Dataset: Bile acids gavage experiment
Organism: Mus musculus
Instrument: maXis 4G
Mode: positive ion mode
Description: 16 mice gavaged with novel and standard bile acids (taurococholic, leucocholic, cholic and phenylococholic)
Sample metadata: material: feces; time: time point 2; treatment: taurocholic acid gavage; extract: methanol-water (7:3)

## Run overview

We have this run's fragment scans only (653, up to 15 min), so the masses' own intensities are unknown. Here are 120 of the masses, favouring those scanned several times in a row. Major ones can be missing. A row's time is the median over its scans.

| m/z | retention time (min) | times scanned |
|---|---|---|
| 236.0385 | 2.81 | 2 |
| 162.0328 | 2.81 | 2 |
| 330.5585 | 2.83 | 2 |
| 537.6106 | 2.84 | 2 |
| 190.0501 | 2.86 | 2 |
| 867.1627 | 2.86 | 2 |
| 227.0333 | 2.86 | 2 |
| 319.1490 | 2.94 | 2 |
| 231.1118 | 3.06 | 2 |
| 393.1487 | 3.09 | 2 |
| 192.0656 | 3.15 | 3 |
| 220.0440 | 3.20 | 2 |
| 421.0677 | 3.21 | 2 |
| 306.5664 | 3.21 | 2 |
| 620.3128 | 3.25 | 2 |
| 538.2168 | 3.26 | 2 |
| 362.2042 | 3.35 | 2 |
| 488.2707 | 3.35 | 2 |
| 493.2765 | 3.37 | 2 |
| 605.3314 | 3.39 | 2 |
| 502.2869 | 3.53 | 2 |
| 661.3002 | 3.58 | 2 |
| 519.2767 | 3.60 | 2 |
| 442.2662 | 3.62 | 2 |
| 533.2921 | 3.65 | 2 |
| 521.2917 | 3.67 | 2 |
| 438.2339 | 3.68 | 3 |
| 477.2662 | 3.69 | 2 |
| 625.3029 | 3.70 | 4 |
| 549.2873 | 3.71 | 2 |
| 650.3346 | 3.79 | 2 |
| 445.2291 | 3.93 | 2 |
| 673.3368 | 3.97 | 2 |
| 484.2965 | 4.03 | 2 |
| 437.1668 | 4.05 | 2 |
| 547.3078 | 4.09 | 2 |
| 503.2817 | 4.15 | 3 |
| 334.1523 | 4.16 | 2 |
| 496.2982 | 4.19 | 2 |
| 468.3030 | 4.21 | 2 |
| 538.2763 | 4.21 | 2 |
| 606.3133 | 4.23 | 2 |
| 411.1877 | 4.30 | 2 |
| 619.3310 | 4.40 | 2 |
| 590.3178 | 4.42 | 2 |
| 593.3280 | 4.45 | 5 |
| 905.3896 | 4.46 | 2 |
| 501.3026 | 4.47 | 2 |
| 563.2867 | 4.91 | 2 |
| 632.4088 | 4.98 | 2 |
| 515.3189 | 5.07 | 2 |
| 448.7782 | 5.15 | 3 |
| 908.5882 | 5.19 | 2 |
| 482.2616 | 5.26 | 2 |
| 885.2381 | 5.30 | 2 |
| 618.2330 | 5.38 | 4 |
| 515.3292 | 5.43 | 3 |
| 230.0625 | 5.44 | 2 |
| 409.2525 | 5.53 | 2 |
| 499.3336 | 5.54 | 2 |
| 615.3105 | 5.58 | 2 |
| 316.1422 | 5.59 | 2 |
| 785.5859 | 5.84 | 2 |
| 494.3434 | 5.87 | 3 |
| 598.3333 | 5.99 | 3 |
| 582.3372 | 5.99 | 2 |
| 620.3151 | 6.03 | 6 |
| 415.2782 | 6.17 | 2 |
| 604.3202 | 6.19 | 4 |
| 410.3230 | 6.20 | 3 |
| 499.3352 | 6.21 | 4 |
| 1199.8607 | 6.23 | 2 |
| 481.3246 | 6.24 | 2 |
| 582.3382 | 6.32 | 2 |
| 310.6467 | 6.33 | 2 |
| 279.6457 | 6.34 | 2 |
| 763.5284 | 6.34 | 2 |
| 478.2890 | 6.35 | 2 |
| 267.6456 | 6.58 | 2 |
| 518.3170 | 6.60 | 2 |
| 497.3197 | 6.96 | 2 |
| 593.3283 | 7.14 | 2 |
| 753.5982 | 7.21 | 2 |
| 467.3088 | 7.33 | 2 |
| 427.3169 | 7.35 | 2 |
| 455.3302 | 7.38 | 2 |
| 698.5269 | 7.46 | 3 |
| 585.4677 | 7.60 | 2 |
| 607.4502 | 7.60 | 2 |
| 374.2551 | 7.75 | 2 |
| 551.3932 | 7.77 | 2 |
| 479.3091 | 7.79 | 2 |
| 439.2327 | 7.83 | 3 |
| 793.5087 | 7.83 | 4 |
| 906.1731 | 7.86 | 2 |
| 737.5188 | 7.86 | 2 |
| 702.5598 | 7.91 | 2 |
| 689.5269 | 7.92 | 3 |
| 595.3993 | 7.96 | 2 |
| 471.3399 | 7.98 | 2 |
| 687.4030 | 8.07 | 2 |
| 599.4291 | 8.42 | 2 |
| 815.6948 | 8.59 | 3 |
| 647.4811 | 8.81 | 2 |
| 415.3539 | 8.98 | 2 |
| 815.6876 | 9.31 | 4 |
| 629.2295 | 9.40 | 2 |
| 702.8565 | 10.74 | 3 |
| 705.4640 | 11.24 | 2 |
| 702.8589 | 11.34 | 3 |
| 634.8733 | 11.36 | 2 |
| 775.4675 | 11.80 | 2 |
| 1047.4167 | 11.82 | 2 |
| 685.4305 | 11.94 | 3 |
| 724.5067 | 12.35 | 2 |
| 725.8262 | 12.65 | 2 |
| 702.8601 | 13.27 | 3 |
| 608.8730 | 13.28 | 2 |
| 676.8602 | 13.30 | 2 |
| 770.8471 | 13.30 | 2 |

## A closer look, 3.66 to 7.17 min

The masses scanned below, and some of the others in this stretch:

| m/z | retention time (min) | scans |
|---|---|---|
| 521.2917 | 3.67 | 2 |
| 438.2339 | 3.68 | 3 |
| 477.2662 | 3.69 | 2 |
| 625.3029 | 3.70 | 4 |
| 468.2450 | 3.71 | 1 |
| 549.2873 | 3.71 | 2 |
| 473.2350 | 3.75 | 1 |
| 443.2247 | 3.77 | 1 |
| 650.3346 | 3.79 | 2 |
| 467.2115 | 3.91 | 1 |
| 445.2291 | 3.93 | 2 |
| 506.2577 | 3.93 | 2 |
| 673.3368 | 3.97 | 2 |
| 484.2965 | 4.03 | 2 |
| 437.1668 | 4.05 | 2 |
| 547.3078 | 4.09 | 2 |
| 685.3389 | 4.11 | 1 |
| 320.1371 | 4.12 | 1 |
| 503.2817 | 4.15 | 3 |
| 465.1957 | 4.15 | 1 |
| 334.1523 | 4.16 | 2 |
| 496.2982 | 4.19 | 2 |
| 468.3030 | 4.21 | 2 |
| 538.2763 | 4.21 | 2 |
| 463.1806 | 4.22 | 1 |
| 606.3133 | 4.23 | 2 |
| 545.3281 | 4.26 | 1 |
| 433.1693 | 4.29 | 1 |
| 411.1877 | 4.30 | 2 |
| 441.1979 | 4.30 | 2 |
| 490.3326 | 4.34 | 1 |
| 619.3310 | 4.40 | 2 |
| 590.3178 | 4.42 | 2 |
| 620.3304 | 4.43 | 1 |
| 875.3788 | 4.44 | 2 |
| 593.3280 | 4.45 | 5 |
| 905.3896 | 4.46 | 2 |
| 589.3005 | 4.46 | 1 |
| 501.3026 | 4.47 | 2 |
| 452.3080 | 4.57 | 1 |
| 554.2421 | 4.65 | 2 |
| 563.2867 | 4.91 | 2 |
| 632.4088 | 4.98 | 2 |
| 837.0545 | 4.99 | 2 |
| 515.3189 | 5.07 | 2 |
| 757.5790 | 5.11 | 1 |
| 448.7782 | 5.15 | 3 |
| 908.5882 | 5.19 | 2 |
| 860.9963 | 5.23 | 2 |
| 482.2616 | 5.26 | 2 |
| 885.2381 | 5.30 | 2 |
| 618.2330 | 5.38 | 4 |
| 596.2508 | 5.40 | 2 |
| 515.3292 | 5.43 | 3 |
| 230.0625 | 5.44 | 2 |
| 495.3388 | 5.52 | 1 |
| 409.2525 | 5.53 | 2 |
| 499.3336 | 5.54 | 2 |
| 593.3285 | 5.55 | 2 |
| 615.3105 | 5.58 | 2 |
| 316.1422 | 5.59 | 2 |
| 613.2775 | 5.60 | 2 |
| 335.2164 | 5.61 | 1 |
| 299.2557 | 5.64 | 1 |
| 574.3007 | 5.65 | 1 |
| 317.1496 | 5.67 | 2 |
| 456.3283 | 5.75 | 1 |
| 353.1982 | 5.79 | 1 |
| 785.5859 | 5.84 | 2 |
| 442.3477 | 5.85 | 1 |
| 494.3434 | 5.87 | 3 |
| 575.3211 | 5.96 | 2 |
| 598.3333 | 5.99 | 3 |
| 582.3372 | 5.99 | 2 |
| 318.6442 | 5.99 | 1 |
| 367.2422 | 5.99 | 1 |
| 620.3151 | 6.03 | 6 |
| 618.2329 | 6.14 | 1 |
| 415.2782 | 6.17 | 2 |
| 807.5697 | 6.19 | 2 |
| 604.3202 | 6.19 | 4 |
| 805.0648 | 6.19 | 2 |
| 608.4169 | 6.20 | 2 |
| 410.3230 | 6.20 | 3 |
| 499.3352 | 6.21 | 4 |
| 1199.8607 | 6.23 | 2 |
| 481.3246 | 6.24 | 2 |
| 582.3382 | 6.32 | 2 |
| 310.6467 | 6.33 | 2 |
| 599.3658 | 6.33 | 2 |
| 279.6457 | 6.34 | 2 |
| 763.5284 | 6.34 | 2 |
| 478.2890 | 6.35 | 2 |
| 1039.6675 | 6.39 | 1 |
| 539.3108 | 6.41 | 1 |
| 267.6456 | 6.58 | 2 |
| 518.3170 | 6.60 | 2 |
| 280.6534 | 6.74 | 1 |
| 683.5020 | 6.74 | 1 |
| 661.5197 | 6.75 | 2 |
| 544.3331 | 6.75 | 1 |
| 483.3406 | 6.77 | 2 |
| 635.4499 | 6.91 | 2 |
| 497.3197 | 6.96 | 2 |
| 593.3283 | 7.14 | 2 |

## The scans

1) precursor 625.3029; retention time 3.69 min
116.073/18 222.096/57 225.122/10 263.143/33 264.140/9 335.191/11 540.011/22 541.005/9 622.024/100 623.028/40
Best ion formula, uncertain: C29H45N4O11+. A better scan would help confirm this. Much of the strong signal is not assigned to this ion.

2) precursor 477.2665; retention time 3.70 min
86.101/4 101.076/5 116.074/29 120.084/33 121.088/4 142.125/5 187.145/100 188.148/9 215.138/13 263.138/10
Likely formula C24H36N4O6 ([M+H]+, ion C24H37N4O6+). Confidence 0.99.
Structure candidates for C24H36N4O6 [M+H]+, most likely first:
  CCC(C)C(NC(=O)C(N)C(C)O)C(=O)NC(Cc1ccccc1)C(=O)N1CCCC1C(=O)O (in silico): 13%
  CC(C)CC(NC(=O)C(N)C(C)O)C(=O)NC(Cc1ccccc1)C(=O)N1CCCC1C(=O)O (in silico): 8%
  other: 79%
Annotated peaks:
  m/z 187.145 C9H19N2O2+
  m/z 215.138 C10H19N2O3+
  m/z 263.138 C14H19N2O3+

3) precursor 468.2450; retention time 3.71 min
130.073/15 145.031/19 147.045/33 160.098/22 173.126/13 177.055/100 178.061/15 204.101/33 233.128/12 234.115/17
Likely formula C26H33N3O5 ([M+H]+, ion C26H34N3O5+). Confidence 0.77.
Structure candidates for C26H33N3O5 [M+H]+, most likely first:
  COc1cc(C=CC(=O)NCCCCNCCCNC(=O)C=Cc2ccc(O)cc2)ccc1O: 15%
  COc1cc(C=CC(=O)N(CCCN)CCCCNC(=O)C=Cc2ccc(O)cc2)ccc1O: 4%
  COc1cc(C=CC(=O)NCCCNCCCCNC(=O)C=Cc2ccc(O)cc2)ccc1O: 3%
  other: 78%
Annotated peaks:
  m/z 147.045 C9H7O2+
  m/z 160.098 C7H14NO3+
  m/z 177.055 C10H9O3+
  m/z 204.101 C12H14NO2+
  m/z 233.128 C13H17N2O2+
  m/z 234.115 C13H16NO3+

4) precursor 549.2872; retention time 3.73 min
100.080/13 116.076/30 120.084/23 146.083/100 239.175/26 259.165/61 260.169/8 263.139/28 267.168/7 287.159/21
Best ion formula, uncertain: C27H41N4O8+. Confidence 0.63.
Annotated peaks:
  m/z 146.083 C9H10N2+•
  m/z 239.175 C13H23N2O2+
  m/z 259.165 C12H23N2O4+
  m/z 263.139 C14H19N2O3+
  m/z 287.159 C13H23N2O5+

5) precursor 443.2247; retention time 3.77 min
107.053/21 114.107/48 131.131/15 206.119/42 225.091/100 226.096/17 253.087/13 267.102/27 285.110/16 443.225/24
Likely formula C23H30N4O5 ([M+H]+, ion C23H31N4O5+). Confidence 0.88.
Annotated peaks:
  m/z 206.119 C12H16NO2+
  m/z 225.091 C15H13O2+
  m/z 253.087 C16H13O3+
  m/z 267.102 C17H15O3+
  m/z 285.110 C15H15N3O3+•
  m/z 443.225 C23H31N4O5+ (precursor)

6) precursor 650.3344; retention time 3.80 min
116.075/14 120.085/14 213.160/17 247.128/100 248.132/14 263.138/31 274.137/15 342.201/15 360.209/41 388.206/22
Likely formula C31H47N5O10 ([M+H]+, ion C31H48N5O10+). Confidence 0.77.
Annotated peaks:
  m/z 213.160 C11H21N2O2+
  m/z 247.128 C10H19N2O5+
  m/z 274.137 C6H20N5O7+
  m/z 360.209 C11H30N5O8+

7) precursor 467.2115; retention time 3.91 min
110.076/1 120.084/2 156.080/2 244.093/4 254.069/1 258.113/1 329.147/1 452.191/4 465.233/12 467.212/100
The ion is C24H32N2NaO6+. Another ion of the same compound would help confirm this.

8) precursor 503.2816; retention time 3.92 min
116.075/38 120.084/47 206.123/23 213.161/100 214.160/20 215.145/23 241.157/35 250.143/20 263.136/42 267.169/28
Likely formula C26H38N4O6 ([M+H]+, ion C26H39N4O6+). A better scan would help confirm this. Confidence 0.87.
Annotated peaks:
  m/z 213.161 C11H21N2O2+
  m/z 214.160 C15H20N+
  m/z 215.145 C15H19O+
  m/z 241.157 C12H21N2O3+
  m/z 263.136 C9H19N4O5+
  m/z 267.169 C14H23N2O3+

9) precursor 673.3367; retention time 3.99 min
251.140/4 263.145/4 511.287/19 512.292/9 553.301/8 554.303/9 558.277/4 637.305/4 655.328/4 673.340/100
Likely formula C32H50N4O10 ([M+Na]+, ion C32H50N4NaO10+). Another ion of the same compound would help confirm this. Confidence 0.83.
Annotated peaks:
  m/z 263.145 C19H19O+
  m/z 554.303 C25H45N3NaO9+
  m/z 558.277 C27H41N3NaO8+
  m/z 655.328 C32H48N4NaO9+
  m/z 673.340 C32H50N4NaO10+ (precursor)

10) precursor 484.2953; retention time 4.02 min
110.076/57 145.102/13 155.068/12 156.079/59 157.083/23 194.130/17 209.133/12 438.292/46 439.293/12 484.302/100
Neutral losses: CH2O2 to 438.292. By mass alone: 145.102 C11H13+. No formula scored well. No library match.

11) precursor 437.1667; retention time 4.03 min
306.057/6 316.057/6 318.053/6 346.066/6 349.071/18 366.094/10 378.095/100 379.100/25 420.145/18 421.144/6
Neutral losses: NH3 to 420.145, C3H9N to 378.095. No formula scored well. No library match.

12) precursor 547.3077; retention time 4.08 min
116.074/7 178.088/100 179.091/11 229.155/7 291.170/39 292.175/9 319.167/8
Likely formula C28H42N4O7 ([M+H]+, ion C28H43N4O7+). Confidence 0.80.
Annotated peaks:
  m/z 178.088 C10H12NO2+
  m/z 229.155 C11H21N2O3+
  m/z 291.170 C16H23N2O3+
  m/z 319.167 C17H23N2O4+

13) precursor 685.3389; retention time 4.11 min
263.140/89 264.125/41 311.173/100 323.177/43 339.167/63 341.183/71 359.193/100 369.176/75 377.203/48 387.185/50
Likely formula C35H48N4O10 ([M+H]+, ion C35H49N4O10+). Confidence 0.78.
Structure candidates for C35H48N4O10 [M+H]+, most likely first:
  CC(C)CC(NC(=O)C(Cc1ccccc1)NCC(=O)C(O)C(O)C(O)CO)C(=O)NC(Cc1ccccc1)C(=O)N1CCCC1C(=O)O (in silico): 10%
  CCC(C)C(NC(=O)C(Cc1ccccc1)NCC(=O)C(O)C(O)C(O)CO)C(=O)NC(Cc1ccccc1)C(=O)N1CCCC1C(=O)O (in silico): 4%
  other: 86%
Annotated peaks:
  m/z 263.140 C14H19N2O3+
  m/z 264.125 C14H18NO4+
  m/z 323.177 C20H23N2O2+
  m/z 377.203 C15H29N4O7+

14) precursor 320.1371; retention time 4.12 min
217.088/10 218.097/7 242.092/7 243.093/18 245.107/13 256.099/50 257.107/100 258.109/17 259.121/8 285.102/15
Likely formula C19H17N3O2 ([M+H]+, ion C19H18N3O2+). Confidence 0.83.
Structure candidates for C19H17N3O2 [M+H]+, most likely first:
  2-amino-3-[2-(1H-indol-3-yl)-1H-indol-3-yl]propanoic acid, NC(Cc1c(-c2c[nH]c3ccccc23)[nH]c2ccccc12)C(=O)O: 17%
  other: 83%
Annotated peaks:
  m/z 217.088 C16H11N+•
  m/z 218.097 C16H12N+
  m/z 242.092 C13H12N3O2+
  m/z 243.093 C17H11N2+
  m/z 245.107 C17H13N2+
  m/z 256.099 C18H12N2+•
  m/z 257.107 C18H13N2+
  m/z 259.121 C18H15N2+
  m/z 285.102 C19H13N2O+

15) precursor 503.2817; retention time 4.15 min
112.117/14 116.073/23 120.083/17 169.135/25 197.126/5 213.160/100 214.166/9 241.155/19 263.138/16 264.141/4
The ion is C26H39N4O6+. Confidence 0.96.
Annotated peaks:
  m/z 169.135 C9H17N2O+
  m/z 197.126 C5H17N4O4+
  m/z 213.160 C11H21N2O2+
  m/z 241.155 C12H21N2O3+
  m/z 263.138 C14H19N2O3+

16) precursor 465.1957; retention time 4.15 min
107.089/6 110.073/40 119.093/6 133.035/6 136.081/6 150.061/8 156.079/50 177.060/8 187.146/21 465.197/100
Likely formula C24H30N2O6 ([M+Na]+, ion C24H30N2NaO6+). Another ion of the same compound would help confirm this. Confidence 0.81.
Annotated peaks:
  m/z 156.079 C9H11NNa+
  m/z 465.197 C24H30N2NaO6+ (precursor)

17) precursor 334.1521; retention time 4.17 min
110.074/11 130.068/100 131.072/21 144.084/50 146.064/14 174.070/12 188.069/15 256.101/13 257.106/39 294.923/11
The ion is C20H20N3O2+. A better scan would help confirm this. Much of the strong signal is not assigned to this ion.

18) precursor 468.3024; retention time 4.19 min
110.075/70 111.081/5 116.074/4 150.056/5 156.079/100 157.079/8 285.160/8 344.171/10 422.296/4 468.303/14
Best ion formula, uncertain: C24H42N3O6+. A better scan would help confirm this. Confidence 0.72.
Structure candidates for C24H41N3O6 [M+H]+, most likely first:
  CCCCCCCCC1OOC(CCCCCCCC(=O)NC(Cc2cnc[nH]2)C(=O)O)O1 (in silico): 13%
  other: 87%
Annotated peaks:
  m/z 111.081 C7H11O+
  m/z 150.056 C8H8NO2+
  m/z 468.303 C24H42N3O6+ (precursor)

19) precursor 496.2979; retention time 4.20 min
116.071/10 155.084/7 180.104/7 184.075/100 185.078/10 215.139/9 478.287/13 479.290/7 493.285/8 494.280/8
Best ion formula, uncertain: C23H47NO8P+. A better scan would help confirm this. Confidence 0.75.
Annotated peaks:
  m/z 116.071 C5H10NO2+
  m/z 155.084 C5H16O3P+

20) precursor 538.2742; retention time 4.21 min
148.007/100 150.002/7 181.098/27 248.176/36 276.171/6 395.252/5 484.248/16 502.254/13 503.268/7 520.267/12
Likely formula C26H45NO7S ([M+Na]+, ion C26H45NNaO7S+). Confidence 0.79. Likely class: Steroids and steroid derivatives. A better scan would help confirm this.
Structure candidates for C26H45NO7S [M+Na]+, most likely first:
  taurohyocholic acid, CC(CCC(=O)NCCS(=O)(=O)O)C1CCC2C3C(O)C(O)C4CC(O)CCC4(C)C3CCC12C: 7%
  CC(CCC(=O)NCCS(=O)(=O)O)C1CCC2C3CC(O)C4CC(O)CCC4(C)C3CC(O)C12C: 4%
  CC(CCC(=O)NCCS(=O)(=O)O)C1CCC2C3(O)CCC4CC(O)CCC4(C)C3CC(O)C12C: 4%
  CC(CCC(=O)NCCS(=O)(=O)O)C1CCC2C3C(O)CC4CC(O)CCC4(C)C3(O)CCC12C: 3%
  other: 82%
Annotated peaks:
  m/z 148.007 C4H6NO3S+

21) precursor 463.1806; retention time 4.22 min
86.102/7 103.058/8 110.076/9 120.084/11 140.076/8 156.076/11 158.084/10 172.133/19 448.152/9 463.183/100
[M+Na]+ of C24H28N2O6; a weak lead is Diferuloyl putrescine, COc1cc(C=CC(=O)NCCCCNC(=O)C=Cc2ccc(O)c(OC)c2)ccc1O or something close to it. Another ion of the same compound would help confirm this. Confidence 0.66.
Annotated peaks:
  m/z 158.084 C10H10N2+•
  m/z 172.133 C9H18NO2+
  m/z 463.183 C24H28N2NaO6+ (precursor)

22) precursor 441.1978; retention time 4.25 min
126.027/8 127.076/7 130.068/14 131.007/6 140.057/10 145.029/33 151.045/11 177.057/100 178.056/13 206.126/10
Appears at about the same time as scan 21, and together they fit one molecule, C24H28N2O6, as [M+Na]+ there and [M+H]+ here. [M+H]+ of C24H28N2O6; a weak lead is Diferuloyl putrescine, COc1cc(C=CC(=O)NCCCCNC(=O)C=Cc2ccc(O)c(OC)c2)ccc1O or something close to it. Confidence 0.58.
Structure candidates for C24H28N2O6 [M+H]+, most likely first:
  Diferuloyl putrescine, COc1cc(C=CC(=O)NCCCCNC(=O)C=Cc2ccc(O)c(OC)c2)ccc1O: 44%
  other: 56%
Annotated peaks:
  m/z 127.076 C7H11O2+
  m/z 145.029 C9H5O2+
  m/z 177.057 C13H7N+•

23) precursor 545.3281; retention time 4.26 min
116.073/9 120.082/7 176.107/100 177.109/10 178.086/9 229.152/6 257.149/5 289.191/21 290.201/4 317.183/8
Likely formula C29H44N4O6 ([M+H]+, ion C29H45N4O6+). Confidence 0.74.
Annotated peaks:
  m/z 120.082 C8H10N+
  m/z 176.107 C11H14NO+
  m/z 178.086 C10H12NO2+
  m/z 257.149 C12H21N2O4+
  m/z 289.191 C17H25N2O2+
  m/z 317.183 C13H25N4O5+

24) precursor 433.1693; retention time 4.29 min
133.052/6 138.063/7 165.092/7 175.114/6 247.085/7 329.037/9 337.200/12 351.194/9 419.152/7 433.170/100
The ion is C23H26N2NaO5+. Another ion of the same compound would help confirm this.

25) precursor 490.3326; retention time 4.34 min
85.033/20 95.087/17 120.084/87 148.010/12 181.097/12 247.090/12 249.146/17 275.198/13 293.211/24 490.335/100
By mass alone: 95.087 C7H11+. No formula scored well. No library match.

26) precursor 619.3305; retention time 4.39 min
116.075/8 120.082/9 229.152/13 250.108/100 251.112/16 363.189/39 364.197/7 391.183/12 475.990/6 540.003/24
Best ion formula, uncertain: C31H47N4O9+. Confidence 0.72.
Annotated peaks:
  m/z 250.108 C13H16NO4+
  m/z 363.189 C14H27N4O7+
  m/z 364.197 C16H30NO8+
  m/z 391.183 C15H27N4O8+

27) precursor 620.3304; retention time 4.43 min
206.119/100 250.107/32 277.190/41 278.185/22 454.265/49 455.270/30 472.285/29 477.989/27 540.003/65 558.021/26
Best ion formula, uncertain: C31H47N4O9+. The selected precursor is its M+1 isotope peak. Confidence 0.59.

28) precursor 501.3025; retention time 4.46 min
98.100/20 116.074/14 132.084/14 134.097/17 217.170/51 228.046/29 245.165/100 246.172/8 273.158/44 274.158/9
By mass alone: 134.097 C9H12N+. No formula scored well. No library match.

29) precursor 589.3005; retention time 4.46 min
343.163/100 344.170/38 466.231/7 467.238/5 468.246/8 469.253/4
Tentatively C=CC1=C(C)C(CC2=NC(=Cc3[nH]c(CC4NC(=O)C(C)=C4CC)c(C)c3CCC(=O)O)C(CCC(=O)O)=C2C)NC1=O (C33H40N4O6, [M+H]+). Confidence 0.55.
Structure candidates for C33H40N4O6 [M+H]+, most likely first:
  C=CC1=C(C)C(CC2=NC(=Cc3[nH]c(CC4NC(=O)C(C)=C4CC)c(C)c3CCC(=O)O)C(CCC(=O)O)=C2C)NC1=O: 55%
  other: 45%
Annotated peaks:
  m/z 344.170 C14H24N4O6+•

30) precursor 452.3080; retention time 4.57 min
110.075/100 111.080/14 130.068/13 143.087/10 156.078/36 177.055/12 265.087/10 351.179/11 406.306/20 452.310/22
Neutral losses: CH2O2 to 406.306. No formula scored well. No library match.

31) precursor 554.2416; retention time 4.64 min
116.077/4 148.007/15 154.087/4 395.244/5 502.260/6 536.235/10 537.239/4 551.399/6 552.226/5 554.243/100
Neutral losses: H2O to 536.235. By mass alone: 154.087 C8H12NO2+. No formula scored well. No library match.

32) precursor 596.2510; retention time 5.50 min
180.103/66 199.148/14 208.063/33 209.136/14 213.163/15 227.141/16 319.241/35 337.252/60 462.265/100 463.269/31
Likely formula C26H45NO10S2 ([M+H]+, ion C26H46NO10S2+). Confidence 0.91.
Structure candidates for C26H45NO10S2 [M+H]+, most likely first:
  3-Sulfocholyltaurine, CC(CCC(=O)NCCS(=O)(=O)O)C1CCC2C3C(O)CC4CC(OS(=O)(=O)O)CCC4(C)C3CC(O)C12C: 23%
  CC(CCC(=O)NCCS(=O)(=O)O)C1CCC2C3C(OS(=O)(=O)O)CC4CC(O)CCC4(C)C3CC(O)C12C: 6%
  other: 71%
Annotated peaks:
  m/z 180.103 C10H14NO2+
  m/z 199.148 C15H19+
  m/z 208.063 C7H14NO4S+
  m/z 209.136 C13H21S+
  m/z 213.163 C16H21+
  m/z 319.241 C24H31+
  m/z 337.252 C24H33O+

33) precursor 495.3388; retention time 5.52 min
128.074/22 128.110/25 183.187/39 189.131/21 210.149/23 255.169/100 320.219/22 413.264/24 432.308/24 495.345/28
Best ion formula, uncertain: C27H47N2O6+. A better scan would help confirm this. Confidence 0.80.
Annotated peaks:
  m/z 183.187 C11H23N2+
  m/z 210.149 C12H20NO2+
  m/z 255.169 C13H23N2O3+
  m/z 413.264 C21H37N2O6+
  m/z 495.345 C27H47N2O6+ (precursor)

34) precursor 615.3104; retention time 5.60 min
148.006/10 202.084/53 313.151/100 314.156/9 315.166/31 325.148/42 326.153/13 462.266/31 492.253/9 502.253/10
Tentatively Urobilinogen, CCC1=C(C)C(Cc2[nH]c(Cc3[nH]c(CC4NC(=O)C(C)=C4CC)c(C)c3CCC(=O)O)c(CCC(=O)O)c2C)NC1=O (C33H44N4O6, [M+Na]+). Confidence 0.52.
Structure candidates for C33H44N4O6 [M+Na]+, most likely first:
  Urobilinogen, CCC1=C(C)C(Cc2[nH]c(Cc3[nH]c(CC4NC(=O)C(C)=C4CC)c(C)c3CCC(=O)O)c(CCC(=O)O)c2C)NC1=O: 52%
  CCC1=C(C)C(Cc2[nH]c(Cc3[nH]c(CC4NC(=O)C(CC)=C4C)c(C)c3CCC(=O)O)c(CCC(=O)O)c2C)NC1=O: 16%
  other: 32%
Annotated peaks:
  m/z 325.148 C12H22N4NaO5+
  m/z 462.266 C29H36NO4+

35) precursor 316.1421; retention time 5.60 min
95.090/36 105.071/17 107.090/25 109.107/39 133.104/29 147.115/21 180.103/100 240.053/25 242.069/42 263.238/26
By mass alone: 105.071 C8H9+. No formula scored well. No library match.

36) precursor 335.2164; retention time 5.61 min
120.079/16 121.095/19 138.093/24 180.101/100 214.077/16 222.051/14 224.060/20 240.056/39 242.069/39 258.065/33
No formula scored well. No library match.

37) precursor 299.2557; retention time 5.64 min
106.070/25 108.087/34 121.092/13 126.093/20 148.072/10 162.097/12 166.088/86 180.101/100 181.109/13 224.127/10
No formula scored well. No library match.

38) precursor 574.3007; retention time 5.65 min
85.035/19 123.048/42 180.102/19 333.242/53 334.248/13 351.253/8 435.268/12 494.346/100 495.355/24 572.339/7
Likely formula C28H47NO9S ([M+H]+, ion C28H48NO9S+). A better scan would help confirm this. Confidence 0.85.
Structure candidates for C28H47NO9S [M+H]+, most likely first:
  C[N+](C)(C)CC(CC(=O)[O-])OC(=O)CCCCCCCCCCCCCCc1cc(O)cc(OS(=O)(=O)O)c1 (in silico): 17%
  other: 83%
Annotated peaks:
  m/z 123.048 C4H11O2S+
  m/z 180.102 C10H14NO2+
  m/z 333.242 C21H33O3+
  m/z 351.253 C21H35O4+
  m/z 494.346 C28H48NO6+

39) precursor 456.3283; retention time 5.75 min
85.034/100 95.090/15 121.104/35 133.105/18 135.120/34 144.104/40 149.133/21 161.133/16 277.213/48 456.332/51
Best ion formula, uncertain: C25H46NO6+. A better scan would help confirm this. Much of the strong signal is not assigned to this ion.

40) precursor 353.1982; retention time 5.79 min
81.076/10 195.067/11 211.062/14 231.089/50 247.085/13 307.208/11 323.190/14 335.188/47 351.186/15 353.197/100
Neutral losses: CH2O to 323.190. No formula scored well. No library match.

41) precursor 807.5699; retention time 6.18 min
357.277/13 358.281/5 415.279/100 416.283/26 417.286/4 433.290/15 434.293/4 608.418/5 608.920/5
The ion is C48H80NaO8+. Confidence 1.00.
Annotated peaks:
  m/z 415.279 C24H40NaO4+

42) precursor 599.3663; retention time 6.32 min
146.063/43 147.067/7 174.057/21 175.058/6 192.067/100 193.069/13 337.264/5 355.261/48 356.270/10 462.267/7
Likely formula C34H47NO7 ([M+NH4]+, ion C34H51N2O7+). Confidence 0.93. Likely class: Steroids and steroid derivatives.
Structure candidates for C34H47NO7 [M+NH4]+, most likely first:
  CC(CCC(=O)O)C1CCC2C3C(O)CC4CC(OC(=O)CC5C(=O)Nc6ccccc65)CCC4(C)C3CC(O)C12C (in silico): 15%
  other: 85%
Annotated peaks:
  m/z 174.057 C10H8NO2+
  m/z 192.067 C10H10NO3+
  m/z 337.264 C23H33N2+

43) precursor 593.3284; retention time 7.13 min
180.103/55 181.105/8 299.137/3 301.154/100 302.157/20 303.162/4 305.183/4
The ion is C33H45N4O6+. Confidence 1.00.
Annotated peaks:
  m/z 180.103 C10H14NO2+
  m/z 301.154 C17H21N2O3+

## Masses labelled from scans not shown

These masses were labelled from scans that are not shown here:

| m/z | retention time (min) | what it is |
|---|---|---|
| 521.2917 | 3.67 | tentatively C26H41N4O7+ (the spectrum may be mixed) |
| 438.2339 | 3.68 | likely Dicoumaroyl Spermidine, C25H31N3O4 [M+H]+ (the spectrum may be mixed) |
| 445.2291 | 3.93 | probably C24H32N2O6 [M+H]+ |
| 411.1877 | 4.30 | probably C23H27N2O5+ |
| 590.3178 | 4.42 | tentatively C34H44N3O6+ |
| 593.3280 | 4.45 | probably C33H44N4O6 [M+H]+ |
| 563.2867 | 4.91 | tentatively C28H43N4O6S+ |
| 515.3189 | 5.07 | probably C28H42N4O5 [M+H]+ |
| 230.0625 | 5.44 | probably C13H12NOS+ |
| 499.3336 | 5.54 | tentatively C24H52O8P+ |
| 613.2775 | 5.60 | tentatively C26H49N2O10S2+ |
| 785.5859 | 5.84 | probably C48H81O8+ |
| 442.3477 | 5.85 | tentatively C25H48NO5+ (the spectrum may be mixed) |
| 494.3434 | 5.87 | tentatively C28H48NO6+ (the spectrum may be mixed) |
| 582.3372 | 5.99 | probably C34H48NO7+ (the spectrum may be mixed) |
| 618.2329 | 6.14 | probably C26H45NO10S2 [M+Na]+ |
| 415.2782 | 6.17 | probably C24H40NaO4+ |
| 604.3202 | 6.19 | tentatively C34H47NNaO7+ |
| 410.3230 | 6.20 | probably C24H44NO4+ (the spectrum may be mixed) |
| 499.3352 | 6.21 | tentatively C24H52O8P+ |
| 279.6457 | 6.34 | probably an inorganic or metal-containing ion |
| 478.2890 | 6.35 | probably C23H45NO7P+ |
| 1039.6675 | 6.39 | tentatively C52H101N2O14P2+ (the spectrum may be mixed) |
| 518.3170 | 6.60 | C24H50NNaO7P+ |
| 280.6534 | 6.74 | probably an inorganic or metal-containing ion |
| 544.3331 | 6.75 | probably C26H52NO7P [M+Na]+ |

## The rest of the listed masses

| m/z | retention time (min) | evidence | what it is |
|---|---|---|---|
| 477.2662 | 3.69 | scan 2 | probably C24H36N4O6 [M+H]+ |
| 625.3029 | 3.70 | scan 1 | tentatively C29H45N4O11+ (the spectrum may be mixed) |
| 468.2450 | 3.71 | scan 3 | probably C26H33N3O5 [M+H]+ |
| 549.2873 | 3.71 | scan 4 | tentatively C27H41N4O8+ |
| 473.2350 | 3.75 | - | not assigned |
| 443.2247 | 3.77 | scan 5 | probably C23H30N4O5 [M+H]+ |
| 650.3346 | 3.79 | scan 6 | probably C31H47N5O10 [M+H]+ |
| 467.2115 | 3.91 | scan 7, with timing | probably [M+Na]+ of the molecule that gives 445.2291 (C24H32N2O6) |
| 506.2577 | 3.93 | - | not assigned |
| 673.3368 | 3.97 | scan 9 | probably C32H50N4O10 [M+Na]+ |
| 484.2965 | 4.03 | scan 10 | not assigned |
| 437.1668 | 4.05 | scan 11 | not assigned |
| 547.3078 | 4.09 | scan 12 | probably C28H42N4O7 [M+H]+ |
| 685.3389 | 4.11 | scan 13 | probably C35H48N4O10 [M+H]+ |
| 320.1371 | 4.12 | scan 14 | probably C19H17N3O2 [M+H]+ |
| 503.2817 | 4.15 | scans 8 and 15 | probably C26H38N4O6 [M+H]+ |
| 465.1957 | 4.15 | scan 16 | probably C24H30N2O6 [M+Na]+ |
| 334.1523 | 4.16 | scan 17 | probably C20H20N3O2+ (the spectrum may be mixed) |
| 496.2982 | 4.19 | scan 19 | tentatively C23H47NO8P+ |
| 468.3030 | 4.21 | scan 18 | tentatively C24H42N3O6+ |
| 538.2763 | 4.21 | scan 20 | probably C26H45NO7S [M+Na]+ |
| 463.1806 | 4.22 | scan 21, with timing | probably [M+Na]+ of the molecule that gives 441.1979 (tentatively Diferuloyl putrescine or an isomer) |
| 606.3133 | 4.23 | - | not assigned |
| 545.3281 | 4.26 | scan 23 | probably C29H44N4O6 [M+H]+ |
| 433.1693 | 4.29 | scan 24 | probably C23H26N2NaO5+ |
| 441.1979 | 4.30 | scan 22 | tentatively Diferuloyl putrescine or an isomer, C24H28N2O6 [M+H]+ |
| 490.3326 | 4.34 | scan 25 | not assigned |
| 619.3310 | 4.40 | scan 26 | tentatively C31H47N4O9+ |
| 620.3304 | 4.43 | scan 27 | perhaps an isotope peak of C31H47N4O9+ |
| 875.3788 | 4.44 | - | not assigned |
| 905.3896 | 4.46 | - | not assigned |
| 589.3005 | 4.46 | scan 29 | tentatively C=CC1=C(C)C(CC2=NC(=Cc3[nH]c(CC4NC(=O)C(C)=C4CC)c(C)c3CCC(=O)O)C(CCC(=O)O)=C2C)NC1=O, C33H40N4O6 [M+H]+ |
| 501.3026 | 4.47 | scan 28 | not assigned |
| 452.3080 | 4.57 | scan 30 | not assigned |
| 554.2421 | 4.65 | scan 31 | not assigned |
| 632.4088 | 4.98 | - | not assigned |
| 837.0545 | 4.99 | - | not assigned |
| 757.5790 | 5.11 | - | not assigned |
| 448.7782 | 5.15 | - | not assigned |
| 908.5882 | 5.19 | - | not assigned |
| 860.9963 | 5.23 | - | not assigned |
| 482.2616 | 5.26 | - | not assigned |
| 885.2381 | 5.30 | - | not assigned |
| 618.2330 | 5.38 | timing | probably [M+Na]+ of the molecule that gives 596.2508 (C26H45NO10S2) |
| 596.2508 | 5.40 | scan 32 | probably C26H45NO10S2 [M+H]+ |
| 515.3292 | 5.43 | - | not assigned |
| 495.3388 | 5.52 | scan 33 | tentatively C27H47N2O6+ |
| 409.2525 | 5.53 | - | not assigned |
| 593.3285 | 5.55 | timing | probably [M+H]+ of the molecule that gives 615.3105 (tentatively Urobilinogen) |
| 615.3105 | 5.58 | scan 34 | tentatively Urobilinogen, C33H44N4O6 [M+Na]+ |
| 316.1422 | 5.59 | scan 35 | not assigned |
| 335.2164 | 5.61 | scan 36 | not assigned |
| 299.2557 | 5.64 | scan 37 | not assigned |
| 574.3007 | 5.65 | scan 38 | probably C28H47NO9S [M+H]+ |
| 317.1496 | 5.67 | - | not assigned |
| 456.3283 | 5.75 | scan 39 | tentatively C25H46NO6+ (the spectrum may be mixed) |
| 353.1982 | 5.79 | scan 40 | not assigned |
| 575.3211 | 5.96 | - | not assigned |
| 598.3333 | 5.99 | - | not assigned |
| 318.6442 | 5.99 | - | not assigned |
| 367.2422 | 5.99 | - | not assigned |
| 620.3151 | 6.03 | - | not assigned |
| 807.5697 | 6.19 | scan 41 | C48H80NaO8+ |
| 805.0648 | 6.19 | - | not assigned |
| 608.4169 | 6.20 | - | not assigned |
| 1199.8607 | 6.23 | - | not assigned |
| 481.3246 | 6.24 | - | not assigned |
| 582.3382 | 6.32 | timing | probably [M+H]+ of the molecule that gives 599.3658 (C34H47NO7) |
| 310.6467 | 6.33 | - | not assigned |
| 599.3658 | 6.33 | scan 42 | probably C34H47NO7 [M+NH4]+ |
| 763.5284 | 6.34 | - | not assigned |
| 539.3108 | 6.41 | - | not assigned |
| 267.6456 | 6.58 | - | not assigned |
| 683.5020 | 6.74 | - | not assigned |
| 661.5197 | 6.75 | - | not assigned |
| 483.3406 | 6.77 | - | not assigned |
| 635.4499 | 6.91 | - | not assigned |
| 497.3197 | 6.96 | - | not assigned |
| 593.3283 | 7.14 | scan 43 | C33H45N4O6+ |

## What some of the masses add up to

- At 3.93 min, 2 masses probably come from one molecule, C24H32N2O6: 445.2291 [M+H]+ and 467.2115 [M+Na]+.
- At 4.30 min, 2 masses probably come from one molecule, tentatively Diferuloyl putrescine or an isomer (C24H28N2O6): 441.1979 [M+H]+ and 463.1806 [M+Na]+.
- At 5.40 min, 2 masses probably come from one molecule, C26H45NO10S2: 596.2508 [M+H]+ and 618.2330 [M+Na]+.
- At 5.58 min, 2 masses probably come from one molecule, tentatively Urobilinogen (C33H44N4O6): 615.3105 [M+Na]+ and 593.3285 [M+H]+.
- At 6.33 min, 2 masses probably come from one molecule, C34H47NO7: 599.3658 [M+NH4]+ and 582.3382 [M+H]+.